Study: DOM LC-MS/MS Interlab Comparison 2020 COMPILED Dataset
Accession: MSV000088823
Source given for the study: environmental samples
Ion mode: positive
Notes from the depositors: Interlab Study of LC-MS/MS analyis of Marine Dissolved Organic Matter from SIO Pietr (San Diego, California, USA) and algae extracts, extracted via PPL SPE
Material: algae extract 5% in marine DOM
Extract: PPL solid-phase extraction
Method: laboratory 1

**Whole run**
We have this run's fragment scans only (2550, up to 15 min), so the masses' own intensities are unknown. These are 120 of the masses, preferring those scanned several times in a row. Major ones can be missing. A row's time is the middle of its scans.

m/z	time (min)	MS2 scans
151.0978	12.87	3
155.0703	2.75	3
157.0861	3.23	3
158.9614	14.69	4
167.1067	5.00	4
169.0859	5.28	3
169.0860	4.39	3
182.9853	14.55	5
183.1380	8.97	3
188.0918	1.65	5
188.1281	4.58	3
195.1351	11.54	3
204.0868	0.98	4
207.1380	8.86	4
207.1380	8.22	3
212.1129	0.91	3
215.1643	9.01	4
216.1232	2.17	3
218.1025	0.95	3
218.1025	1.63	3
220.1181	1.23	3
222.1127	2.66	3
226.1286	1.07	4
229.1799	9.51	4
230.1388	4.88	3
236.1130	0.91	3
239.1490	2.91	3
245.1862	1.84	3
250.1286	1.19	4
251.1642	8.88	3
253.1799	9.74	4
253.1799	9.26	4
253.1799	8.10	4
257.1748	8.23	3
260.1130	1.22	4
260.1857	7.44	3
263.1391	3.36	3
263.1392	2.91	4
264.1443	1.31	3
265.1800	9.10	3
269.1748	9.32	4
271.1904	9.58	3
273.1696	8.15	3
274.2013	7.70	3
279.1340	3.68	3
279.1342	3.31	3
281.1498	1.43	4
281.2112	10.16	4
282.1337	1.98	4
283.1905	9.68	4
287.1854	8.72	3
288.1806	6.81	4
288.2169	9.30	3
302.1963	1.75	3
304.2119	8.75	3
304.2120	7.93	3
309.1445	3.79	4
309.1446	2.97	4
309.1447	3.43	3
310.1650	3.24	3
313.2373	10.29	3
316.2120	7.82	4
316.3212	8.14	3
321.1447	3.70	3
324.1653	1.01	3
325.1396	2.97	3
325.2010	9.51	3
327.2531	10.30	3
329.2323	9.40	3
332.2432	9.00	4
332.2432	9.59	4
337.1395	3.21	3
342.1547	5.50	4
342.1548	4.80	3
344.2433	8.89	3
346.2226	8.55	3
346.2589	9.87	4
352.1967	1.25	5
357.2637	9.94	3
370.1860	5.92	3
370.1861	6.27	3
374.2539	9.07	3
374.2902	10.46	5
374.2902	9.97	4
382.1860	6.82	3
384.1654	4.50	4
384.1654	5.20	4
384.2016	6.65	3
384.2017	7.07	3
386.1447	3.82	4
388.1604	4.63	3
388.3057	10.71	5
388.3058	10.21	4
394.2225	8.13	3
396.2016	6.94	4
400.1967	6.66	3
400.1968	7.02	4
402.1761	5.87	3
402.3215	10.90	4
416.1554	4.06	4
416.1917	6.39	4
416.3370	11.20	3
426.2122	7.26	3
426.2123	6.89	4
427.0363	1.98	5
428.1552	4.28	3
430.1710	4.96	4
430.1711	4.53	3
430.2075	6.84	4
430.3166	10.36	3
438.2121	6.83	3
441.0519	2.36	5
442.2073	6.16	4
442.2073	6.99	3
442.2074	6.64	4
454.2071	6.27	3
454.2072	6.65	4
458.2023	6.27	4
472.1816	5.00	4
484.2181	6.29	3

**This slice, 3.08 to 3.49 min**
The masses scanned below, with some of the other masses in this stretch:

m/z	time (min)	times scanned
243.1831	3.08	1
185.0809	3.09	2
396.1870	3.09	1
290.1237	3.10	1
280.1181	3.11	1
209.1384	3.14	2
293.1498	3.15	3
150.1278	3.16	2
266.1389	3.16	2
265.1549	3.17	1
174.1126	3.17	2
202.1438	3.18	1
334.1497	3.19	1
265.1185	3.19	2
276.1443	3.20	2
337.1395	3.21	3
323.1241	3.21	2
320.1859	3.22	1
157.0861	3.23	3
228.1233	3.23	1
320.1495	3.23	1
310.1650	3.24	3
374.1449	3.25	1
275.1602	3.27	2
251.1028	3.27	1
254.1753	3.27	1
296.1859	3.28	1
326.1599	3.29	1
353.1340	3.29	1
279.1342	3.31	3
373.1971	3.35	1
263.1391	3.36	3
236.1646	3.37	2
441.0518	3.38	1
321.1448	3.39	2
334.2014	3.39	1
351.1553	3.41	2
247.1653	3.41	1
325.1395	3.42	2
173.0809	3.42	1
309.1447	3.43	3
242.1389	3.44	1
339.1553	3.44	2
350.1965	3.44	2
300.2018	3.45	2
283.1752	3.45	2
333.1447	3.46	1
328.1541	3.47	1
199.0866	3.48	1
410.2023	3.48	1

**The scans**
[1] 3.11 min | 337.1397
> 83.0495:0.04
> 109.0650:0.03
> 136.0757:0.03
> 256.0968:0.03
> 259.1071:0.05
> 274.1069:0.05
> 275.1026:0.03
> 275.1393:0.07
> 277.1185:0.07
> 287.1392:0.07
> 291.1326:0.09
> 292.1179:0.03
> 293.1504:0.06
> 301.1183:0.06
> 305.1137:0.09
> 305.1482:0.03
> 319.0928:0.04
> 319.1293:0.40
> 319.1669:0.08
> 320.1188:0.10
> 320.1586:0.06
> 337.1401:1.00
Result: Ion formula C16H21N2O6+; adduct and structure open.
Fragment ions: 83.0495: C5H7O+; 109.0650: C7H9O+; 136.0757: C8H10NO+; 256.0968: C15H14NO3+; 259.1071: C14H15N2O3+ (loss of C2H6O3); 274.1069: C15H16NO4+ (loss of CH5NO2); 275.1026: C14H15N2O4+ (loss of C2H6O2); 275.1393: C15H19N2O3+ (loss of CH2O3); 277.1185: C14H17N2O4+ (loss of C2H4O2); 292.1179: C15H18NO5+ (loss of CH3NO); 293.1504: C15H21N2O4+ (loss of CO2); 301.1183: C16H17N2O4+ (loss of 2 H2O); 305.1137: C15H17N2O5+ (loss of CH4O); 319.1293: C16H19N2O5+ (loss of H2O); 337.1401: precursor

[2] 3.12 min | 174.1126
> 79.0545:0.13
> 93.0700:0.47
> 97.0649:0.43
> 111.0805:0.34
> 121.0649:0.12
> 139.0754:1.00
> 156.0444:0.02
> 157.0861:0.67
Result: Likely formula C8H12O3 ([M+NH4]+, ion C8H16NO3+).
Fragment ions: 79.0545: C6H7+; 93.0700: C7H9+; 97.0649: C6H9O+ (loss of C2H7NO2); 111.0805: C7H11O+ (loss of CH5NO2); 121.0649: C8H9O+ (loss of 2 H2O + NH3); 139.0754: C8H11O2+ (loss of H2O + NH3); 157.0861: C8H13O3+ (loss of NH3)

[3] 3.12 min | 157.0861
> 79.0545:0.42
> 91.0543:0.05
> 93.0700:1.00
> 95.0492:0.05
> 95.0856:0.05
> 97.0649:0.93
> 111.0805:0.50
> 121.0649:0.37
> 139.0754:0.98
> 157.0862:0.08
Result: Appears at about the same time as scan 2, and the two masses fit one molecule, C8H12O3, as [M+NH4]+ there and [M+H]+ here. That would make the ion C8H13O3+.
Fragment ions: 79.0545: C6H7+ (loss of C2H6O3); 91.0543: C7H7+; 93.0700: C7H9+ (loss of CH2O2 + H2O); 95.0492: C6H7O+ (loss of C2H6O2); 95.0856: C7H11+ (loss of CH2O3); 97.0649: C6H9O+ (loss of C2H4O2); 111.0805: C7H11O+ (loss of CH2O2); 121.0649: C8H9O+ (loss of 2 H2O); 139.0754: C8H11O2+ (loss of H2O); 157.0862: precursor

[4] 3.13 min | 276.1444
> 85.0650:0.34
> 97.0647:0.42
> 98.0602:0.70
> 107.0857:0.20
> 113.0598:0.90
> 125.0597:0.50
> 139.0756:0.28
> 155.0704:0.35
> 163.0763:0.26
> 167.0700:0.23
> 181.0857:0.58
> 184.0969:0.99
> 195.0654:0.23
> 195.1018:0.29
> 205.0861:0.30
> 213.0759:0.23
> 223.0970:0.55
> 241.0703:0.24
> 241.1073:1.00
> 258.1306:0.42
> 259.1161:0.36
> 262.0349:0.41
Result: Ion formula C12H22NO6+; adduct and structure open.
Fragment ions: 85.0650: C5H9O+; 97.0647: C6H9O+; 107.0857: C8H11+; 113.0598: C6H9O2+; 125.0597: C7H9O2+; 139.0756: C8H11O2+; 155.0704: C8H11O3+; 163.0763: C10H11O2+; 167.0700: C9H11O3+; 181.0857: C10H13O3+; 184.0969: C9H14NO3+ (loss of C3H8O3); 195.0654: C10H11O4+; 195.1018: C11H15O3+; 205.0861: C12H13O3+; 213.0759: C10H13O5+; 223.0970: C12H15O4+ (loss of 2 H2O + NH3); 241.1073: C12H17O5+ (loss of H2O + NH3)

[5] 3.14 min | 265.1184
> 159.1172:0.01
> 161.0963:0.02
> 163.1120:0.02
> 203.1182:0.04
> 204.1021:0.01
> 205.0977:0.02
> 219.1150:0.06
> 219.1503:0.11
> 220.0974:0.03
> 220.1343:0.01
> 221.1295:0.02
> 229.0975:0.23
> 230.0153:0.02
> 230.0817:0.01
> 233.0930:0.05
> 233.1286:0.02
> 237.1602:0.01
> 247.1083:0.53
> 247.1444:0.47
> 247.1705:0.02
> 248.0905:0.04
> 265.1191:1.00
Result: Ion formula C13H17N2O4+; adduct and structure open.
Fragment ions: 163.1120: C11H15O+; 203.1182: C12H15N2O+ (loss of CH2O3); 205.0977: C11H13N2O2+ (loss of C2H4O2); 220.0974: C12H14NO3+ (loss of CH3NO); 221.1295: C12H17N2O2+ (loss of CO2); 229.0975: C13H13N2O2+ (loss of 2 H2O); 233.0930: C12H13N2O3+ (loss of CH4O); 247.1083: C13H15N2O3+ (loss of H2O); 265.1191: precursor

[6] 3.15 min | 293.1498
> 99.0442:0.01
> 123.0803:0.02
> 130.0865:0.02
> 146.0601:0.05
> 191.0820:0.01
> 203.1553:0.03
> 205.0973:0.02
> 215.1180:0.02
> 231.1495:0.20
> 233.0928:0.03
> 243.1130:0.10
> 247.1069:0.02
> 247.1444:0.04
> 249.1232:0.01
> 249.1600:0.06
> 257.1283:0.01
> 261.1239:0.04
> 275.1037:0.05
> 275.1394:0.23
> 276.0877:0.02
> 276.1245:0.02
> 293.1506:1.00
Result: Ion formula C15H21N2O4+; adduct and structure open.
Fragment ions: 99.0442: C5H7O2+; 123.0803: C8H11O+; 130.0865: C6H12NO2+; 146.0601: C9H8NO+; 191.0820: C10H11N2O2+; 203.1553: C13H19N2+ (loss of C2H2O4); 205.0973: C11H13N2O2+ (loss of C4H8O2); 215.1180: C13H15N2O+ (loss of C2H6O3); 231.1495: C14H19N2O+ (loss of CH2O3); 233.0928: C12H13N2O3+ (loss of C3H8O); 243.1130: C14H15N2O2+; 247.1444: C14H19N2O2+ (loss of CH2O2); 249.1232: C13H17N2O3+ (loss of C2H4O); 249.1600: C14H21N2O2+ (loss of CO2); 257.1283: C15H17N2O2+ (loss of 2 H2O); 261.1239: C14H17N2O3+ (loss of CH4O); 275.1394: C15H19N2O3+ (loss of H2O); 293.1506: precursor

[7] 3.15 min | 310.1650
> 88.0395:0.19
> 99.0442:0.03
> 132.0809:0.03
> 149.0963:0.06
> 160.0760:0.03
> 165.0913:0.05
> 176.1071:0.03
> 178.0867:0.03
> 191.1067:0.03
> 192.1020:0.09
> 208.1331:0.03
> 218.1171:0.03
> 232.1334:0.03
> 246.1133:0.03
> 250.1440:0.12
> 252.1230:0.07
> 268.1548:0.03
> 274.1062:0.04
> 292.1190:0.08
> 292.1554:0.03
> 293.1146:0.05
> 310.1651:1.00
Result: Ion formula C16H24NO5+; adduct and structure open.
Fragment ions: 88.0395: C3H6NO2+; 99.0442: C5H7O2+; 132.0809: C9H10N+; 149.0963: C10H13O+; 160.0760: C10H10NO+; 165.0913: C10H13O2+; 176.1071: C11H14NO+; 178.0867: C10H12NO2+; 191.1067: C12H15O2+; 192.1020: C11H14NO2+; 208.1331: C12H18NO2+; 218.1171: C13H16NO2+ (loss of C3H8O3); 232.1334: C14H18NO2+ (loss of C2H6O3); 246.1133: C14H16NO3+; 250.1440: C14H20NO3+ (loss of C2H4O2); 252.1230: C13H18NO4+ (loss of C3H6O); 268.1548: C14H22NO4+ (loss of C2H2O); 292.1554: C16H22NO4+ (loss of H2O); 310.1651: precursor

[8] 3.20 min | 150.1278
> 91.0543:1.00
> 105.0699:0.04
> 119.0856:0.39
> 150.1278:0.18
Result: Ion formula C10H16N+; adduct and structure open.
Fragment ions: 91.0543: C7H7+ (loss of C3H9N); 119.0856: C9H11+ (loss of CH5N); 150.1278: precursor

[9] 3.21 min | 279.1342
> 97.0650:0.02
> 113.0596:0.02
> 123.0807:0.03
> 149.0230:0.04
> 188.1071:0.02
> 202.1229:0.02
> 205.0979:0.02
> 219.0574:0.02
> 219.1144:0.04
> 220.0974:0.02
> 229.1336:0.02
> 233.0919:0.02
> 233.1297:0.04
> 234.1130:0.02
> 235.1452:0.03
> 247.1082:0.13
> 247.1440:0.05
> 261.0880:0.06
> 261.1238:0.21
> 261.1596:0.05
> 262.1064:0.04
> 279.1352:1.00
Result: Best ion formula, uncertain: C14H19N2O4+.
Fragment ions: 97.0650: C6H9O+; 113.0596: C6H9O2+; 123.0807: C8H11O+; 149.0230: C8H5O3+; 188.1071: C12H14NO+ (loss of C2H5NO3); 202.1229: C13H16NO+ (loss of CH3NO3); 205.0979: C11H13N2O2+ (loss of C3H6O2); 220.0974: C12H14NO3+ (loss of C2H5NO); 233.0919: C12H13N2O3+ (loss of C2H6O); 234.1130: C13H16NO3+ (loss of CH3NO); 235.1452: C13H19N2O2+ (loss of CO2); 247.1082: C13H15N2O3+ (loss of CH4O); 261.1238: C14H17N2O3+ (loss of H2O); 279.1352: precursor

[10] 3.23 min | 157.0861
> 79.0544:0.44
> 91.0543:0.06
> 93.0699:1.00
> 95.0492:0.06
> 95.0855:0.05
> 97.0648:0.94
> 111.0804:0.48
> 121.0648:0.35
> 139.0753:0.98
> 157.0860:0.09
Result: Elutes with scan 2, and the two masses fit one molecule, C8H12O3, as [M+NH4]+ there and [M+H]+ here. The ion is then C8H13O3+.
Fragment ions: 79.0544: C6H7+ (loss of C2H6O3); 91.0543: C7H7+; 93.0699: C7H9+ (loss of CH2O2 + H2O); 95.0492: C6H7O+ (loss of C2H6O2); 95.0855: C7H11+ (loss of CH2O3); 97.0648: C6H9O+ (loss of C2H4O2); 111.0804: C7H11O+ (loss of CH2O2); 121.0648: C8H9O+ (loss of 2 H2O); 139.0753: C8H11O2+ (loss of H2O); 157.0860: precursor

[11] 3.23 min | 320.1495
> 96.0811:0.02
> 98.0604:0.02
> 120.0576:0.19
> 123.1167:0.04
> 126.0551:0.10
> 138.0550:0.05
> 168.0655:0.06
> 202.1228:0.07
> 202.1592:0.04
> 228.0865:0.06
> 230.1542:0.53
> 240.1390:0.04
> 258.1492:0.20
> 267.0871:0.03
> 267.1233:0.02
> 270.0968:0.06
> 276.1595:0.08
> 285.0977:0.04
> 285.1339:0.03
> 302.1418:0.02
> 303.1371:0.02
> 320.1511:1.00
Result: Best ion formula, uncertain: C17H22NO5+.
Fragment ions: 96.0811: C6H10N+; 98.0604: C5H8NO+; 120.0576: C8H8O+•; 123.1167: C9H15+; 126.0551: C6H8NO2+; 138.0550: C7H8NO2+; 168.0655: C8H10NO3+; 202.1228: C13H16NO+; 202.1592: C14H20N+; 228.0865: C10H14NO5+ (loss of C7H8); 230.1542: C15H20NO+ (loss of C2H2O4); 240.1390: C16H18NO+ (loss of CH4O4); 258.1492: C16H20NO2+ (loss of CH2O3); 267.1233: C14H19O5+ (loss of C3H3N); 276.1595: C16H22NO3+ (loss of CO2); 320.1511: precursor

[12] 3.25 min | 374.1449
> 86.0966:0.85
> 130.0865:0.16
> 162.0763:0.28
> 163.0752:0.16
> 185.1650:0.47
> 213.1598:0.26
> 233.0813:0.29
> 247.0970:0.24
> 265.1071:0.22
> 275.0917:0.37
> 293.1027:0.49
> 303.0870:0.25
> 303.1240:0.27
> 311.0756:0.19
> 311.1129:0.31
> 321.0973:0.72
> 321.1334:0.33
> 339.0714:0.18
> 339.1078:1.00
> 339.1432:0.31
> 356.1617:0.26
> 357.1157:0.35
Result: Formula candidates: C16H24NO9+, score 0.67. If C16H24NO9+: assigned product ions: 339.1078 C16H19O8+, 321.0973 C16H17O7+, 311.1129 C15H19O7+, 311.0756 C14H15O8+, 303.0870 C16H15O6+, 293.1027 C15H17O6+, 275.0917 C15H15O5+, 265.1071 C14H17O5+, 247.0970 C14H15O4+, 233.0813 C13H13O4+, 163.0752 C10H11O2+, 162.0763 C6H12NO4+. Mass differences fit H2O + NH3 to 339.1078.

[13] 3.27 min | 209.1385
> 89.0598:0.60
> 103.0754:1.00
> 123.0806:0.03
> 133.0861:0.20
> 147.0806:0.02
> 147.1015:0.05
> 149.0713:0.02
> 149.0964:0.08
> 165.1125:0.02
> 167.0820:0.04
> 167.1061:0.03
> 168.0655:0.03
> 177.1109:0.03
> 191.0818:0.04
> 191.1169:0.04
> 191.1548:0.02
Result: [M+H]+ of C9H20O5, probably COCCOCCOCCOCCO.
Ranked candidates for C9H20O5 [M+H]+: COCCOCCOCCOCCO, p=81%; other, p=19%
Fragment ions: 89.0598: C4H9O2+; 103.0754: C5H11O2+ from *CCOCCOC; 133.0861: C6H13O3+ (loss of C3H8O2); 147.1015: C7H15O3+ from *CCOCCOCCOC

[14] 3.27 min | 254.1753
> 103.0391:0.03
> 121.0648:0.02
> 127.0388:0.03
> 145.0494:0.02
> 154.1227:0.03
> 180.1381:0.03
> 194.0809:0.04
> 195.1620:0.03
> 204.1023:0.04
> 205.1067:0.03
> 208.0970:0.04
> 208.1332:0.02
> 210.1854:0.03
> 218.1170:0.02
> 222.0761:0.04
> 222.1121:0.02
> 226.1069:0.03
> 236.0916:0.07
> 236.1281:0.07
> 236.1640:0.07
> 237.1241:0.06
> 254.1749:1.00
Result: Mass differences fit H2O to 236.1640, CO2 to 210.1854, C2H6O to 208.1332. Low-mass fragments fit 154.1227 C9H16NO+, 127.0388 C6H7O3+, 121.0648 C8H9O+, 103.0391 C4H7O3+.

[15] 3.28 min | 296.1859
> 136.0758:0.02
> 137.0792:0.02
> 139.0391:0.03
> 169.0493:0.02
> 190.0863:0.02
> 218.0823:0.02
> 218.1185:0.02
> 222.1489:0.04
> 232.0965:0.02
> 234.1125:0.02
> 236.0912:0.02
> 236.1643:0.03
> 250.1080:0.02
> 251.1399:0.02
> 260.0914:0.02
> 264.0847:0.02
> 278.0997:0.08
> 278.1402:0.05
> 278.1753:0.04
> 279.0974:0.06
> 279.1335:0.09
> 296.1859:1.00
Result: Best ion formula, uncertain: C16H26NO4+.

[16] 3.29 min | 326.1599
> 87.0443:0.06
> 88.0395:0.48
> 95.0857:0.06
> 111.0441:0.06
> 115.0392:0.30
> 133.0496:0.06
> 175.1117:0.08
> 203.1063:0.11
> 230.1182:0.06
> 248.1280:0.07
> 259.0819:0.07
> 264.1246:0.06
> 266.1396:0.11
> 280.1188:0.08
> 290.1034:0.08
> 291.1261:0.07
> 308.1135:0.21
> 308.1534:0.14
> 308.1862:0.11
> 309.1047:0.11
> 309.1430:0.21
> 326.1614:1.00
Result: Likely formula C16H23NO6 ([M+H]+, ion C16H24NO6+).
Fragment ions: 87.0443: C4H7O2+; 88.0395: C3H6NO2+; 95.0857: C7H11+; 111.0441: C6H7O2+; 115.0392: C5H7O3+; 133.0496: C5H9O4+; 175.1117: C12H15O+; 203.1063: C13H15O2+; 230.1182: C14H16NO2+; 248.1280: C14H18NO3+ (loss of C2H6O3); 266.1396: C14H20NO4+ (loss of C2H4O2); 280.1188: C14H18NO5+ (loss of C2H6O); 326.1614: precursor

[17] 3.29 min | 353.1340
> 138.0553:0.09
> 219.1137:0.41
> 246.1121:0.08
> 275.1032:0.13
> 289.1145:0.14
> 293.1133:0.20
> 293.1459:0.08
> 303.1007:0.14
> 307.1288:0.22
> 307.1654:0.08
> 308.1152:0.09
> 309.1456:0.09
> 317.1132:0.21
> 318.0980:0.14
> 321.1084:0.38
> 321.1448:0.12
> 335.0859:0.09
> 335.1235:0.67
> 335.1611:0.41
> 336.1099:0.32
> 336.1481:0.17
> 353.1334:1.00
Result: Best ion formula, uncertain: C16H21N2O7+.
Fragment ions: 138.0553: C7H8NO2+; 219.1137: C12H15N2O2+; 246.1121: C14H16NO3+; 275.1032: C14H15N2O4+ (loss of C2H6O3); 293.1133: C14H17N2O5+ (loss of C2H4O2); 307.1288: C15H19N2O5+ (loss of CH2O2); 309.1456: C15H21N2O5+ (loss of CO2); 317.1132: C16H17N2O5+ (loss of 2 H2O); 318.0980: C16H16NO6+ (loss of H2O + NH3); 321.1084: C15H17N2O6+ (loss of CH4O); 335.1235: C16H19N2O6+ (loss of H2O); 353.1334: precursor

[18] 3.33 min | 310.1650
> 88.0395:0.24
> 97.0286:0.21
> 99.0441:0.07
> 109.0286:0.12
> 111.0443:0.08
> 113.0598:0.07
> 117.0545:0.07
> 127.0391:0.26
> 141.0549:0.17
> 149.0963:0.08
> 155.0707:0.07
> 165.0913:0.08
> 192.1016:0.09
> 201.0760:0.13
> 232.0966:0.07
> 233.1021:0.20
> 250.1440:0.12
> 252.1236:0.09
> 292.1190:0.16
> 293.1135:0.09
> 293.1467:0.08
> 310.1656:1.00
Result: Best ion formula, uncertain: C16H24NO5+.
Fragment ions: 88.0395: C3H6NO2+; 97.0286: C5H5O2+; 99.0441: C5H7O2+; 109.0286: C6H5O2+; 111.0443: C6H7O2+; 113.0598: C6H9O2+; 117.0545: C5H9O3+; 127.0391: C6H7O3+; 141.0549: C7H9O3+; 149.0963: C10H13O+; 155.0707: C8H11O3+; 165.0913: C10H13O2+; 192.1016: C11H14NO2+; 201.0760: C9H13O5+; 232.0966: C13H14NO3+; 250.1440: C14H20NO3+ (loss of C2H4O2); 252.1236: C13H18NO4+ (loss of C3H6O); 310.1656: precursor

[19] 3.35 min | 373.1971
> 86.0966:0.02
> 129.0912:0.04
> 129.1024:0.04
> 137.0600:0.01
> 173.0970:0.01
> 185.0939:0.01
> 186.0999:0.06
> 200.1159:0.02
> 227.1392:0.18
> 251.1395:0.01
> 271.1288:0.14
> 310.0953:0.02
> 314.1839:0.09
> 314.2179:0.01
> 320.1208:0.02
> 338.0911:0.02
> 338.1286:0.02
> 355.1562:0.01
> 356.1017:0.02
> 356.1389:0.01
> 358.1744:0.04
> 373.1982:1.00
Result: Formula candidates: C17H29N2O7+, score 0.46. Mass differences fit C6H10O4 to 227.1392. Low-mass fragments fit 137.0600 C8H9O2+, 129.1024 C6H13N2O+, 129.0912 C7H13O2+, 86.0966 C5H12N+.

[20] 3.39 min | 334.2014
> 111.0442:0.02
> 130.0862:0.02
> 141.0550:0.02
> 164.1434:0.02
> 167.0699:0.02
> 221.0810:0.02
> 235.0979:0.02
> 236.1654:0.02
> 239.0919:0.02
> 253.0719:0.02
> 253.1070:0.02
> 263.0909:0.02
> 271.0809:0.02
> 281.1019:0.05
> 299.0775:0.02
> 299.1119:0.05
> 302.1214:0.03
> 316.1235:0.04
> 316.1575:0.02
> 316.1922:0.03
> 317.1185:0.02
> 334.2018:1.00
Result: Best ion formula, uncertain: C19H28NO4+.

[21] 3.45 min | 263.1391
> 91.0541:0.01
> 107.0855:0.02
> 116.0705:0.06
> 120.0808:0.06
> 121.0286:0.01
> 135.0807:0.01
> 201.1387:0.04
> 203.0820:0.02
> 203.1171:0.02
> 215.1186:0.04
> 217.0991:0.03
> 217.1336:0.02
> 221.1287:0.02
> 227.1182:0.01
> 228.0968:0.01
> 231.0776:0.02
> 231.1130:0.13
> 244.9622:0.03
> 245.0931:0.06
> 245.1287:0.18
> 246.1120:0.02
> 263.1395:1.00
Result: Likely formula C14H18N2O3 ([M+H]+, ion C14H19N2O3+).
Fragment ions: 91.0541: C7H7+; 107.0855: C8H11+; 116.0705: C5H10NO2+; 120.0808: C8H10N+; 121.0286: C7H5O2+; 135.0807: C9H11O+; 201.1387: C13H17N2+ (loss of CH2O3); 203.0820: C11H11N2O2+ (loss of C3H8O); 215.1186: C13H15N2O+ (loss of CH4O2); 217.1336: C13H17N2O+ (loss of CH2O2); 221.1287: C12H17N2O2+ (loss of C2H2O); 227.1182: C14H15N2O+ (loss of 2 H2O); 231.1130: C13H15N2O2+ (loss of CH4O); 245.1287: C14H17N2O2+ (loss of H2O); 246.1120: C14H16NO3+ (loss of NH3); 263.1395: precursor

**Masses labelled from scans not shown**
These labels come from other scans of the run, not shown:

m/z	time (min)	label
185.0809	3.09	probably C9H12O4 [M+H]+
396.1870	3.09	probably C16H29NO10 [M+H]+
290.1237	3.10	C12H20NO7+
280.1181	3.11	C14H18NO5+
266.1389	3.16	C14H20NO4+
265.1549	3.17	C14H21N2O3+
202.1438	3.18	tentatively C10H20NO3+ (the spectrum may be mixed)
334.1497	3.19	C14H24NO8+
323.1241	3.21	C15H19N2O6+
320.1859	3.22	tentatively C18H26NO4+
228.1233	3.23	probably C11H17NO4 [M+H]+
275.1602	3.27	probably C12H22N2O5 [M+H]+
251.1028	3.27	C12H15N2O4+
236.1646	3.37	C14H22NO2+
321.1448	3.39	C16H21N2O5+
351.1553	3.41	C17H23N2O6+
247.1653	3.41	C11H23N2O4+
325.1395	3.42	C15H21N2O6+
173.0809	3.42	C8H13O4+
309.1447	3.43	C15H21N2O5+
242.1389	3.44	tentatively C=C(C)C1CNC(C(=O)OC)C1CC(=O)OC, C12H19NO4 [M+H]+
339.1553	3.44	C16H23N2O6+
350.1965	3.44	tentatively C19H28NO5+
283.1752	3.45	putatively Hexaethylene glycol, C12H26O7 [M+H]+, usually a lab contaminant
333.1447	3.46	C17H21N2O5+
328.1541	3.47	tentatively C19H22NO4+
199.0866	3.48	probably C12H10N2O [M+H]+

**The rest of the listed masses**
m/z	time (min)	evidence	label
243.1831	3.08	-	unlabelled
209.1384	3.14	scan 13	likely COCCOCCOCCOCCO, C9H20O5 [M+H]+, usually a lab contaminant
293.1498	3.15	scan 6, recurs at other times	C15H21N2O4+ (perhaps background, or a peak's tail)
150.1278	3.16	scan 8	C10H16N+
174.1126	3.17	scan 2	probably C8H12O3 [M+NH4]+
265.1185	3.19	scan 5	C13H17N2O4+
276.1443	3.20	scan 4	C12H22NO6+
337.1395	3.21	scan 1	C16H21N2O6+
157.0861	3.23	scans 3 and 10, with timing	probably [M+H]+ of the molecule that gives 174.1126 (C8H12O3)
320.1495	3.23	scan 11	tentatively C17H22NO5+
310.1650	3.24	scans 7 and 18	C16H24NO5+
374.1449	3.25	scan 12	unlabelled
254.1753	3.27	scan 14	unlabelled
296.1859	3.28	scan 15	tentatively C16H26NO4+
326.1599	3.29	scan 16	probably C16H23NO6 [M+H]+
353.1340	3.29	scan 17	tentatively C16H21N2O7+
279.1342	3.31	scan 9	tentatively C14H19N2O4+
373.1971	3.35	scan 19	unlabelled
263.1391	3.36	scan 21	probably C14H18N2O3 [M+H]+
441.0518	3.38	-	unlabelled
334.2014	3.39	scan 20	tentatively C19H28NO4+
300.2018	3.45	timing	probably [M+NH4]+ of the molecule that gives 283.1752 (putatively Hexaethylene glycol), usually a lab contaminant
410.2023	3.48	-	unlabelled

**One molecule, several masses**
- At 3.17 min, 2 masses probably come from one molecule, C8H12O3: 174.1126 [M+NH4]+ and 157.0861 [M+H]+.
- At 3.45 min, 2 masses probably come from one molecule, putatively Hexaethylene glycol (C12H26O7), usually a lab contaminant: 283.1752 [M+H]+ and 300.2018 [M+NH4]+.